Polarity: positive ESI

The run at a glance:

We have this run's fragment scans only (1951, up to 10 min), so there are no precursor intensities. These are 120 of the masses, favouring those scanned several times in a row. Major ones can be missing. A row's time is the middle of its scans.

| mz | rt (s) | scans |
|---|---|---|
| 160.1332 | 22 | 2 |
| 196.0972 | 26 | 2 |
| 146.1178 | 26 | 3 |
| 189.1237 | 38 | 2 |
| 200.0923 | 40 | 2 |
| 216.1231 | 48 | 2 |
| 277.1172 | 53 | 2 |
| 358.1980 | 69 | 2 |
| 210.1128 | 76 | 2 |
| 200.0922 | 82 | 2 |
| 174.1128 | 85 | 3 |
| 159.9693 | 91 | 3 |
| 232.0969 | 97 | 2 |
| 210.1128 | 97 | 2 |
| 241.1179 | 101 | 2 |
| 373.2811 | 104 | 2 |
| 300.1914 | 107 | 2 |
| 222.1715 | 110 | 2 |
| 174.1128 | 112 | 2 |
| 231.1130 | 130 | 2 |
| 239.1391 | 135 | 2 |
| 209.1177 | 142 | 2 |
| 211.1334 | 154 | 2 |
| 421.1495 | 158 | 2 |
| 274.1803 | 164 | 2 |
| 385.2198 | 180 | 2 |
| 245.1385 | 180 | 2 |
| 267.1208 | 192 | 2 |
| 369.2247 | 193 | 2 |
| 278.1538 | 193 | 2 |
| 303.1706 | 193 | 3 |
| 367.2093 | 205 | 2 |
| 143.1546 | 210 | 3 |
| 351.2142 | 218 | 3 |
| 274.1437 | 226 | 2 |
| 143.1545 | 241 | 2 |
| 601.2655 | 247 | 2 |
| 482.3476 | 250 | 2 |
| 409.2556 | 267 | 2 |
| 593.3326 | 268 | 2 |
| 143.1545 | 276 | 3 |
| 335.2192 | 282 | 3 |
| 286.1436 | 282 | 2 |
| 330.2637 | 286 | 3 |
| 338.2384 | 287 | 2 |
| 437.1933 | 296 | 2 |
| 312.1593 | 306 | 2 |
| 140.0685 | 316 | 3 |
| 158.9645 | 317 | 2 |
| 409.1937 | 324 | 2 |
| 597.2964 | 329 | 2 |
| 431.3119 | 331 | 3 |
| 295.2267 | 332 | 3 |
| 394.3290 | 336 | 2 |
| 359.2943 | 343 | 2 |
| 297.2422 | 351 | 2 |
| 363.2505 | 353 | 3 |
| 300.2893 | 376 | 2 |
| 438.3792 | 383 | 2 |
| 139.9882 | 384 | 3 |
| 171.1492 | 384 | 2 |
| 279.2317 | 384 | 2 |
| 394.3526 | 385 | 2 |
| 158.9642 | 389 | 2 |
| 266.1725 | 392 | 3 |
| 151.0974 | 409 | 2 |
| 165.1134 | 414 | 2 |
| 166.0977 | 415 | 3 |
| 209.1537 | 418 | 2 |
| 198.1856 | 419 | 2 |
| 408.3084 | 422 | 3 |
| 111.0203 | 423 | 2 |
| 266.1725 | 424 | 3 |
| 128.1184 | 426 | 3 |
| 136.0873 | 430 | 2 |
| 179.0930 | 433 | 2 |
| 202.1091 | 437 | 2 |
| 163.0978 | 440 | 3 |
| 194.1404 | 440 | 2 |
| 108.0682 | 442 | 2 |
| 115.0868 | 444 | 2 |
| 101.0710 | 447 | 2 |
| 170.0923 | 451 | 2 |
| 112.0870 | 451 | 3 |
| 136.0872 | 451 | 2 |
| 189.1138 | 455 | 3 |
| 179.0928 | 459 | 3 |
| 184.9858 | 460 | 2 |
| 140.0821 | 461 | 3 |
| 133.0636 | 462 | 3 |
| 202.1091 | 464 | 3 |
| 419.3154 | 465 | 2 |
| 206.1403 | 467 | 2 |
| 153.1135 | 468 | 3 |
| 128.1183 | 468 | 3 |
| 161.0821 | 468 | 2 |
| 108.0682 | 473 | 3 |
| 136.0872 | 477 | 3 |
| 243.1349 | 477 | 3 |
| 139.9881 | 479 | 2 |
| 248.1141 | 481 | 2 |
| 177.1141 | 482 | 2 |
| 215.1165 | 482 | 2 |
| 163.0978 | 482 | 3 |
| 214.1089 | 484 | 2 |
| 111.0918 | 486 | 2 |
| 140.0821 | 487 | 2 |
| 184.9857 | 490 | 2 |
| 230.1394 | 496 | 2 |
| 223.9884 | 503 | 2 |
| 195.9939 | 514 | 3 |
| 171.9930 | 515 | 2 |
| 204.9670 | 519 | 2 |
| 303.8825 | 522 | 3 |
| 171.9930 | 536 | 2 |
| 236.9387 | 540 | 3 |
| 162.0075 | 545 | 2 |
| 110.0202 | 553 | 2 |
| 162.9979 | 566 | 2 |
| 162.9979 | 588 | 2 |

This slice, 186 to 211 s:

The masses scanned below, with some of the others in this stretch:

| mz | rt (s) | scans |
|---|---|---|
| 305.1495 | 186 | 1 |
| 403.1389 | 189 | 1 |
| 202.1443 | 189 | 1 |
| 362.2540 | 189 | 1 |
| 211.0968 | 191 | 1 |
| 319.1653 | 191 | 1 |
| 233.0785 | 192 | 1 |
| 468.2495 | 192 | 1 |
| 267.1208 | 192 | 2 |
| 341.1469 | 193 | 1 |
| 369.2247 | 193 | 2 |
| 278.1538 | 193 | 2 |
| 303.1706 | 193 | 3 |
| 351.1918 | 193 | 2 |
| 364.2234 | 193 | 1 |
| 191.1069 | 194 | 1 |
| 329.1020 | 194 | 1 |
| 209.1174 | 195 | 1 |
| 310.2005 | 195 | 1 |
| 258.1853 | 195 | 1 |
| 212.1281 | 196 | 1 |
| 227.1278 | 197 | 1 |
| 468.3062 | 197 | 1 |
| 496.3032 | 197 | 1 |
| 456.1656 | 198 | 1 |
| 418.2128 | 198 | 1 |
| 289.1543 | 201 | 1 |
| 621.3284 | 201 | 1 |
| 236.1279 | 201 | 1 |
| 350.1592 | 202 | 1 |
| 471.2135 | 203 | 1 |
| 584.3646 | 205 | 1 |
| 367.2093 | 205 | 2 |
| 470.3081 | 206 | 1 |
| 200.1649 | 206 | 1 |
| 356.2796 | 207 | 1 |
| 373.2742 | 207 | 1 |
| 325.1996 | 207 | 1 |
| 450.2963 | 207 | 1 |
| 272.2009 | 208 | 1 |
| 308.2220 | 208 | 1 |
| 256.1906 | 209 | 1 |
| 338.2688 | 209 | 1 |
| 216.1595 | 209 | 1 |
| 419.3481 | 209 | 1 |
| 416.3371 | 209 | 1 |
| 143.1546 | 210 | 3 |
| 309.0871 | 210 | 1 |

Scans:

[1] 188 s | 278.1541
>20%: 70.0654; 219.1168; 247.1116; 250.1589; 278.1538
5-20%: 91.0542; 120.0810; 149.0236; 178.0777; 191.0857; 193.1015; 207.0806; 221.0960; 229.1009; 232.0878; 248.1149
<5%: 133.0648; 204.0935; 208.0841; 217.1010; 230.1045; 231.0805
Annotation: The ion is C19H20NO+. (p = 0.94).
Peak formulas, by exact mass:
  m/z 70.0654 C4H8N+
  m/z 91.0542 C7H7+
  m/z 120.0810 C8H10N+
  m/z 191.0857 C15H11+ (loss of C4H9NO)
  m/z 193.1015 C15H13+ (loss of C4H7NO)
  m/z 207.0806 C15H11O+ (loss of C4H9N)
  m/z 219.1168 C17H15+ (loss of C2H5NO)
  m/z 221.0960 C16H13O+ (loss of C3H7N)
  m/z 229.1009 C18H13+
  m/z 232.0878 C17H12O+•
  m/z 247.1116 C18H15O+ (loss of CH5N)
  m/z 250.1589 C18H20N+ (loss of CO)
  m/z 278.1538 C19H20NO+ precursor

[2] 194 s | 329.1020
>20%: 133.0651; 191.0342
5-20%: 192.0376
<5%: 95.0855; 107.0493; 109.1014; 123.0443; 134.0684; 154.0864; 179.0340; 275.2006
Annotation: Likely formula C18H16O6 ([M+H]+, ion C18H17O6+). (p = 0.93).
Peak formulas, by exact mass:
  m/z 133.0651 C9H9O+
  m/z 179.0340 C9H7O4+
  m/z 191.0342 C10H7O4+

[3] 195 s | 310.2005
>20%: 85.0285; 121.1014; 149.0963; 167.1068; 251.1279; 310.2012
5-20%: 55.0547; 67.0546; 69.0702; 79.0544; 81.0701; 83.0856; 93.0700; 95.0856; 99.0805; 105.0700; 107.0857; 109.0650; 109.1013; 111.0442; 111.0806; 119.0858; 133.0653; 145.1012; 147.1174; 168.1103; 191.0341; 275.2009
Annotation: Lipid: CAR 10:3 (C17H27NO4, [M+H]+).
Peak formulas, by exact mass:
  m/z 55.0547 C4H7+
  m/z 67.0546 C5H7+
  m/z 69.0702 C5H9+
  m/z 79.0544 C6H7+
  m/z 81.0701 C6H9+
  m/z 83.0856 C6H11+
  m/z 85.0285 C4H5O2+
  m/z 93.0700 C7H9+
  m/z 95.0856 C7H11+
  m/z 99.0805 C6H11O+
  m/z 105.0700 C8H9+
  m/z 107.0857 C8H11+
  m/z 109.0650 C7H9O+
  m/z 109.1013 C8H13+
  m/z 111.0442 C6H7O2+
  m/z 111.0806 C7H11O+
  m/z 119.0858 C9H11+
  m/z 121.1014 C9H13+
  m/z 133.0653 C9H9O+
  m/z 145.1012 C11H13+
  m/z 147.1174 C11H15+
  m/z 149.0963 C10H13O+
  m/z 167.1068 C10H15O2+
  m/z 251.1279 C14H19O4+ (loss of C3H9N)
  m/z 310.2012 C17H28NO4+ precursor

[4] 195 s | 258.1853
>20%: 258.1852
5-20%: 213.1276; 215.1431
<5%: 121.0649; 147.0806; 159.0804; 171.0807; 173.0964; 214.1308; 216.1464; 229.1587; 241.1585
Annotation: The ion is C17H24NO+. (p = 1.00).
Peak formulas, by exact mass:
  m/z 121.0649 C8H9O+
  m/z 147.0806 C10H11O+
  m/z 159.0804 C11H11O+ (loss of C6H13N)
  m/z 171.0807 C12H11O+ (loss of C5H13N)
  m/z 213.1276 C15H17O+ (loss of C2H7N)
  m/z 215.1431 C15H19O+ (loss of C2H5N)
  m/z 229.1587 C16H21O+ (loss of CH3N)
  m/z 241.1585 C17H21O+ (loss of NH3)
  m/z 258.1852 C17H24NO+ precursor

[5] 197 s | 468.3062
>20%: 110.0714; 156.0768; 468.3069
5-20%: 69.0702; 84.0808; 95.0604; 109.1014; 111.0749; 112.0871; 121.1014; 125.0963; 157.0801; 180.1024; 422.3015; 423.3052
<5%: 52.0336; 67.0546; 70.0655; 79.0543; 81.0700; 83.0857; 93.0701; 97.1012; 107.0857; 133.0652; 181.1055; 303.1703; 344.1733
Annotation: Likely formula C24H41N3O6 ([M+H]+, ion C24H42N3O6+). (p = 0.93).
Peak formulas, by exact mass:
  m/z 67.0546 C5H7+
  m/z 69.0702 C5H9+
  m/z 70.0655 C4H8N+
  m/z 81.0700 C6H9+
  m/z 84.0808 C5H10N+
  m/z 93.0701 C7H9+
  m/z 95.0604 C5H7N2+
  m/z 97.1012 C7H13+
  m/z 109.1014 C8H13+
  m/z 110.0714 C5H8N3+
  m/z 112.0871 C5H10N3+
  m/z 121.1014 C9H13+
  m/z 125.0963 C8H13O+
  m/z 156.0768 C6H10N3O2+
  m/z 180.1024 C10H14NO2+
  m/z 422.3015 C23H40N3O4+ (loss of CH2O2)
  m/z 468.3069 C24H42N3O6+ precursor

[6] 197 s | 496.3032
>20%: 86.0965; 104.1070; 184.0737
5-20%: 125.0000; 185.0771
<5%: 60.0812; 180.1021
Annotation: Lipid PC 15:0 (C23H46NO8P, [M+H]+); chains and positions are not fixed. (p = 0.94).
Peak formulas, by exact mass:
  m/z 60.0812 C3H10N+
  m/z 86.0965 C5H12N+
  m/z 104.1070 C5H14NO+
  m/z 125.0000 C2H6O4P+
  m/z 184.0737 C5H15NO4P+

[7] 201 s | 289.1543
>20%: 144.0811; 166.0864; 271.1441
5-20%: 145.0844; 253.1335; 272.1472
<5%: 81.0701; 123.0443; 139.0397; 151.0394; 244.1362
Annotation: Likely formula C16H20N2O3 ([M+H]+, ion C16H21N2O3+). (p = 0.87).
Peak formulas, by exact mass:
  m/z 144.0811 C10H10N+
  m/z 166.0864 C9H12NO2+
  m/z 253.1335 C16H17N2O+ (loss of 2 H2O)
  m/z 271.1441 C16H19N2O2+ (loss of H2O)
Chance of each structure for C16H20N2O3 [M+H]+:
  6-[2-(1H-indol-3-yl)ethylamino]-6-oxohexanoic acid, O=C(O)CCCCC(=O)NCCc1c[nH]c2ccccc12 (in silico), p=14%
  CC(CC(=O)O)CC(=O)NCCc1c[nH]c2ccccc12, p=3%
  something else, p=83%

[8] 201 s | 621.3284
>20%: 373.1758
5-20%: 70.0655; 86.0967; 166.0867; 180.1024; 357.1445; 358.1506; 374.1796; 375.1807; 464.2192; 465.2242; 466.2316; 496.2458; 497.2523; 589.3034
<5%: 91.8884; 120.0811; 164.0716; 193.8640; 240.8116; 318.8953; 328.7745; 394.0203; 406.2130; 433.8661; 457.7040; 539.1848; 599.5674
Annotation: Tentative composition C34H45N4O7+. (p = 0.74).
Peak formulas, by exact mass:
  m/z 70.0655 C4H8N+
  m/z 86.0967 C5H12N+
  m/z 120.0811 C8H10N+
  m/z 164.0716 C9H10NO2+
  m/z 166.0867 C9H12NO2+
  m/z 180.1024 C10H14NO2+
  m/z 357.1445 C19H21N2O5+
  m/z 373.1758 C20H25N2O5+
  m/z 464.2192 C26H30N3O5+
  m/z 496.2458 C27H34N3O6+
  m/z 589.3034 C33H41N4O6+ (loss of CH4O)

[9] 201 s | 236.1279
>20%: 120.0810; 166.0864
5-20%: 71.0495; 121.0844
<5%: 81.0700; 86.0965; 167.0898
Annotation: Phe-C4:0, C13H17NO3, [M+H]+, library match (level 2). SMILES CCCC(=O)NC(Cc1ccccc1)C(=O)O.
Peak formulas, by exact mass:
  m/z 71.0495 C4H7O+
  m/z 81.0700 C6H9+
  m/z 120.0810 C8H10N+ phenylalanine immonium
  m/z 166.0864 C9H12NO2+ (loss of C4H6O)

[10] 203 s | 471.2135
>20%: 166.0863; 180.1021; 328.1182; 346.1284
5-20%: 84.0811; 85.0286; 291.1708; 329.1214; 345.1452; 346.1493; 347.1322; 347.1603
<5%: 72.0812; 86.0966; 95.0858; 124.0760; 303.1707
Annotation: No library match. Tentative formulas, best first: C25H31N2O7+ 0.09. Fragments with one fitting formula: 85.0286 C4H5O2+, 84.0811 C5H10N+.

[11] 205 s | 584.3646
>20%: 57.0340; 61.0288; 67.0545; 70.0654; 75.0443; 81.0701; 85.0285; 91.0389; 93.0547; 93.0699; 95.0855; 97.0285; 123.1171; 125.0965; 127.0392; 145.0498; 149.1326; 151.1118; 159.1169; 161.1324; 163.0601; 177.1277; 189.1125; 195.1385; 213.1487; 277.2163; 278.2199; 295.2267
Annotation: Tentative composition C27H54NO12+. (p = 0.74).
Peak formulas, by exact mass:
  m/z 57.0340 C3H5O+
  m/z 61.0288 C2H5O2+
  m/z 67.0545 C5H7+
  m/z 75.0443 C3H7O2+
  m/z 81.0701 C6H9+
  m/z 85.0285 C4H5O2+
  m/z 91.0389 C3H7O3+
  m/z 93.0547 C3H9O3+
  m/z 93.0699 C7H9+
  m/z 95.0855 C7H11+
  m/z 97.0285 C5H5O2+
  m/z 123.1171 C9H15+
  m/z 125.0965 C8H13O+
  m/z 127.0392 C6H7O3+
  m/z 145.0498 C6H9O4+
  m/z 149.1326 C11H17+
  m/z 151.1118 C10H15O+
  m/z 159.1169 C12H15+
  m/z 161.1324 C12H17+
  m/z 163.0601 C6H11O5+
  m/z 177.1277 C12H17O+
  m/z 189.1125 C9H17O4+
  m/z 195.1385 C12H19O2+
  m/z 213.1487 C12H21O3+
  m/z 277.2163 C18H29O2+
  m/z 295.2267 C18H31O3+

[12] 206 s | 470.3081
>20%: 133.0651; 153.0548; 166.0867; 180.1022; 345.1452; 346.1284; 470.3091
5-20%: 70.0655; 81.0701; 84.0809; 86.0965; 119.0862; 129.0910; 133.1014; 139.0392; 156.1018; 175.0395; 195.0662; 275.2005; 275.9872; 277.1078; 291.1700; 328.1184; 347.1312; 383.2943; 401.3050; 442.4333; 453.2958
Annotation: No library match. No formula scored well. Fragments with one fitting formula: 166.0867 C9H12NO2+, 156.1018 C8H14NO2+, 153.0548 C8H9O3+, 139.0392 C7H7O3+, 133.1014 C10H13+, 129.0910 C7H13O2+, 119.0862 C9H11+, 86.0965 C5H12N+, 84.0809 C5H10N+, 81.0701 C6H9+, 70.0655 C4H8N+. Often a marker: 86.0965 (leucine or isoleucine immonium); isomers are possible.

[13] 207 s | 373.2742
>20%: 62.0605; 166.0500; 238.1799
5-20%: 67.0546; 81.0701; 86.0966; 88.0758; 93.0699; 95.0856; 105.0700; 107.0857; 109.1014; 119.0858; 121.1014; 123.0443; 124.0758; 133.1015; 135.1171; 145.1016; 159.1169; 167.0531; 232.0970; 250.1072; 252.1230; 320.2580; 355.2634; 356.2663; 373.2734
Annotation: The ion is C24H37O3+. A better scan would help confirm this. Much of the strong signal is not assigned to this ion.

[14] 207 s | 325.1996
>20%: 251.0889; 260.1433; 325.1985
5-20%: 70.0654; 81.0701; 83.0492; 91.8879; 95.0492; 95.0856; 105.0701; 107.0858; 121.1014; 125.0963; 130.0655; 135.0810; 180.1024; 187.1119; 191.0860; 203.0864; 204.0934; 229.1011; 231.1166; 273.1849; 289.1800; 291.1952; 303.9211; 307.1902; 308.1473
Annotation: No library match. No formula scored well. Mass differences fit H2O to 307.1902. Fragments with one fitting formula: 135.0810 C9H11O+, 130.0655 C9H8N+, 125.0963 C8H13O+, 121.1014 C9H13+, 107.0858 C8H11+, 105.0701 C8H9+, 95.0856 C7H11+, 95.0492 C6H7O+, 83.0492 C5H7O+, 81.0701 C6H9+, 70.0654 C4H8N+. Often a marker: 130.0655 (indole methylene), 70.0654 (proline immonium); isomers are possible.

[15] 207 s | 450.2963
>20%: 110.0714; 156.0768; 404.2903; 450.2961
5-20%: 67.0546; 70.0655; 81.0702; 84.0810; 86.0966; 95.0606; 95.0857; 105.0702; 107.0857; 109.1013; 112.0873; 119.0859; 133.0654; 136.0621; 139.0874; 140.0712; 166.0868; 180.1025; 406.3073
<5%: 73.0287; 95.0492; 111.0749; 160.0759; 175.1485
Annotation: Likely formula C24H39N3O5 ([M+H]+, ion C24H40N3O5+). A better scan would help confirm this. (p = 0.87).
Peak formulas, by exact mass:
  m/z 67.0546 C5H7+
  m/z 70.0655 C4H8N+
  m/z 73.0287 C3H5O2+
  m/z 81.0702 C6H9+
  m/z 84.0810 C5H10N+
  m/z 86.0966 C5H12N+
  m/z 95.0492 C6H7O+
  m/z 95.0606 C5H7N2+
  m/z 95.0857 C7H11+
  m/z 105.0702 C8H9+
  m/z 107.0857 C8H11+
  m/z 109.1013 C8H13+
  m/z 110.0714 C5H8N3+
  m/z 112.0873 C5H10N3+
  m/z 119.0859 C9H11+
  m/z 133.0654 C9H9O+
  m/z 139.0874 C7H11N2O+
  m/z 140.0712 C7H10NO2+
  m/z 156.0768 C6H10N3O2+
  m/z 160.0759 C10H10NO+
  m/z 166.0868 C9H12NO2+
  m/z 175.1485 C13H19+
  m/z 180.1025 C10H14NO2+
  m/z 404.2903 C23H38N3O3+ (loss of CH2O2)
  m/z 406.3073 C23H40N3O3+ (loss of CO2)
  m/z 450.2961 C24H40N3O5+ precursor

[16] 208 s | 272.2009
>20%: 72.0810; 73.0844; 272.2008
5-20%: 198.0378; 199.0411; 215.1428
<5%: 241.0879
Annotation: Likely formula C18H25NO ([M+H]+, ion C18H26NO+). (p = 0.79).
Peak formulas, by exact mass:
  m/z 72.0810 C4H10N+
  m/z 215.1428 C15H19O+ (loss of C3H7N)
  m/z 272.2008 C18H26NO+ precursor

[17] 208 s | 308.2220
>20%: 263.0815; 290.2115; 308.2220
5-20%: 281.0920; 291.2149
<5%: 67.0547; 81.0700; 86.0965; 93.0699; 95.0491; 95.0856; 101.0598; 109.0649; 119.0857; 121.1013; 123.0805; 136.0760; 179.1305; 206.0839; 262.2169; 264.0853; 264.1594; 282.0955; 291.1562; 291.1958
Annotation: The ion is C18H30NO3+.

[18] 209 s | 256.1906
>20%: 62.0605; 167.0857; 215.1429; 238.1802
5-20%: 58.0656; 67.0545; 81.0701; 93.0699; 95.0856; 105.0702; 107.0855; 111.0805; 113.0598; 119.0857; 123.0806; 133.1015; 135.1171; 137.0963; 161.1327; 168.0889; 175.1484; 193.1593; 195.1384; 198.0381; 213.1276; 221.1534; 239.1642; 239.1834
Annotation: Tentative composition C14H26NO3+. (p = 0.56).
Peak formulas, by exact mass:
  m/z 58.0656 C3H8N+
  m/z 62.0605 C2H8NO+
  m/z 67.0545 C5H7+
  m/z 81.0701 C6H9+
  m/z 93.0699 C7H9+
  m/z 95.0856 C7H11+
  m/z 105.0702 C8H9+
  m/z 107.0855 C8H11+
  m/z 111.0805 C7H11O+
  m/z 113.0598 C6H9O2+
  m/z 119.0857 C9H11+
  m/z 123.0806 C8H11O+
  m/z 133.1015 C10H13+
  m/z 135.1171 C10H15+
  m/z 137.0963 C9H13O+
  m/z 161.1327 C12H17+
  m/z 175.1484 C13H19+
  m/z 193.1593 C13H21O+ (loss of CH5NO2)
  m/z 195.1384 C12H19O2+ (loss of C2H7NO)
  m/z 221.1534 C14H21O2+ (loss of H2O + NH3)
  m/z 238.1802 C14H24NO2+ (loss of H2O)
  m/z 239.1642 C14H23O3+ (loss of NH3)

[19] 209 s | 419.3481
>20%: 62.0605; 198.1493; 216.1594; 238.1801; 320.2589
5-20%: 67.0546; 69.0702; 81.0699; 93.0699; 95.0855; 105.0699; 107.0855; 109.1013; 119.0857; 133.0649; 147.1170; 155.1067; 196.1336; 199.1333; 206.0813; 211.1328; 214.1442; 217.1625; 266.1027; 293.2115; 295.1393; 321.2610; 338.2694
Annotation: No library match. Tentative formulas, best first: C22H47N2O5+ 0.14. Fragments with one fitting formula: 155.1067 C9H15O2+, 147.1170 C11H15+, 119.0857 C9H11+, 109.1013 C8H13+, 107.0855 C8H11+, 105.0699 C8H9+, 95.0855 C7H11+, 93.0699 C7H9+, 81.0699 C6H9+, 69.0702 C5H9+, 67.0546 C5H7+, 62.0605 C2H8NO+.

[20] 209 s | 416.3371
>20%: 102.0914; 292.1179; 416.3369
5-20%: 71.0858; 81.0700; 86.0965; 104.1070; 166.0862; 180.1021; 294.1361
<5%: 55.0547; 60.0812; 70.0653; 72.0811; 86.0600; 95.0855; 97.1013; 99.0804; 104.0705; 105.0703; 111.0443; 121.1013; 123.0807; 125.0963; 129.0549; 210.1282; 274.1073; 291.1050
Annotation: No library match. No formula scored well. Fragments with one fitting formula: 129.0549 C6H9O3+, 125.0963 C8H13O+, 123.0807 C8H11O+, 121.1013 C9H13+, 111.0443 C6H7O2+, 105.0703 C8H9+, 104.1070 C5H14NO+, 104.0705 C4H10NO2+, 102.0914 C5H12NO+, 99.0804 C6H11O+, 97.1013 C7H13+, 95.0855 C7H11+, 86.0965 C5H12N+, 86.0600 C4H8NO+, 81.0700 C6H9+, 72.0811 C4H10N+, 71.0858 C5H11+, 70.0653 C4H8N+, 60.0812 C3H10N+, 55.0547 C4H7+. Often a marker: 86.0965 (leucine or isoleucine immonium); isomers are possible.

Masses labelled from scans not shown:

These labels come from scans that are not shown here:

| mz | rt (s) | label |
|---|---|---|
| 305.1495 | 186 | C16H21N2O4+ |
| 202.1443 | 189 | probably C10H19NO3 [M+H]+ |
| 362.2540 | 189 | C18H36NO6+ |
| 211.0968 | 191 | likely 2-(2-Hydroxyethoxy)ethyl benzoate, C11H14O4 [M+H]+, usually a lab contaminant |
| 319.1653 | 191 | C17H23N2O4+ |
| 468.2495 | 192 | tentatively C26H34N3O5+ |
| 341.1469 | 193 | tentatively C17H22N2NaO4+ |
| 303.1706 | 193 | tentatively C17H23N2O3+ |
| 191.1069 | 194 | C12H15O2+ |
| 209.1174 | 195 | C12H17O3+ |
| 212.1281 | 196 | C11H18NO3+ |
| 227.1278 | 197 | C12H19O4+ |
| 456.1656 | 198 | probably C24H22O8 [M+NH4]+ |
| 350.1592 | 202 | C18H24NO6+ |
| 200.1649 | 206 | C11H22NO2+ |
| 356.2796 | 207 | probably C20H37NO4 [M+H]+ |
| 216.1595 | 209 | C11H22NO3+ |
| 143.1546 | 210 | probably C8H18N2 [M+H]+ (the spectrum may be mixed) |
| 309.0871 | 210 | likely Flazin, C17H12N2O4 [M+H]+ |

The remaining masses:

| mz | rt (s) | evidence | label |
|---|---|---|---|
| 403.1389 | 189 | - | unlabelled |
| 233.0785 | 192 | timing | probably [M+Na]+ of the molecule that gives 211.0968 (likely 2-(2-Hydroxyethoxy)ethyl benzoate), usually a lab contaminant |
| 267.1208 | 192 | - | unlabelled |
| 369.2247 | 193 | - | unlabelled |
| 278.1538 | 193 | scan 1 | C19H20NO+ |
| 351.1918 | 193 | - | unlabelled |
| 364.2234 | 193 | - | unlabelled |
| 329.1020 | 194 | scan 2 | probably C18H16O6 [M+H]+ |
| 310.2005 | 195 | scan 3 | CAR 10:3, C17H27NO4 [M+H]+ |
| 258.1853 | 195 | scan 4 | C17H24NO+ |
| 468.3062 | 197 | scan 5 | probably C24H41N3O6 [M+H]+ |
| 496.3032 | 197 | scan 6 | PC 15:0, C23H46NO8P [M+H]+ |
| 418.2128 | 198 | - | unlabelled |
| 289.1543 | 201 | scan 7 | probably C16H20N2O3 [M+H]+ |
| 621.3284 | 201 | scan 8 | tentatively C34H45N4O7+ |
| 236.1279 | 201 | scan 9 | putatively Phe-C4:0, C13H17NO3 [M+H]+ |
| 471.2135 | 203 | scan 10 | unlabelled |
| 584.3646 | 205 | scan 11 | tentatively C27H54NO12+ |
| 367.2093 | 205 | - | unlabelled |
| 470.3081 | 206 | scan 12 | unlabelled |
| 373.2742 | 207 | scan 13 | probably C24H37O3+ (the spectrum may be mixed) |
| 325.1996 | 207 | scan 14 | unlabelled |
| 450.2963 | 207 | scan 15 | probably C24H39N3O5 [M+H]+ |
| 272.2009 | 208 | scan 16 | probably C18H25NO [M+H]+ |
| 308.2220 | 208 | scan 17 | probably C18H30NO3+ |
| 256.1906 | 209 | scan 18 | tentatively C14H26NO3+ |
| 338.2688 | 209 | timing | probably [M+H-H2O]+ of the molecule that gives 356.2796 (C20H37NO4) |
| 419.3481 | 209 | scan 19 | unlabelled |
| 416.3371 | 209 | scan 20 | unlabelled |

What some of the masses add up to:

- At 191 s, 2 masses probably come from one molecule, likely 2-(2-Hydroxyethoxy)ethyl benzoate (C11H14O4), usually a lab contaminant: 211.0968 [M+H]+ and 233.0785 [M+Na]+.
- At 207 s, 2 masses probably come from one molecule, C20H37NO4: 356.2796 [M+H]+ and 338.2688 [M+H-H2O]+.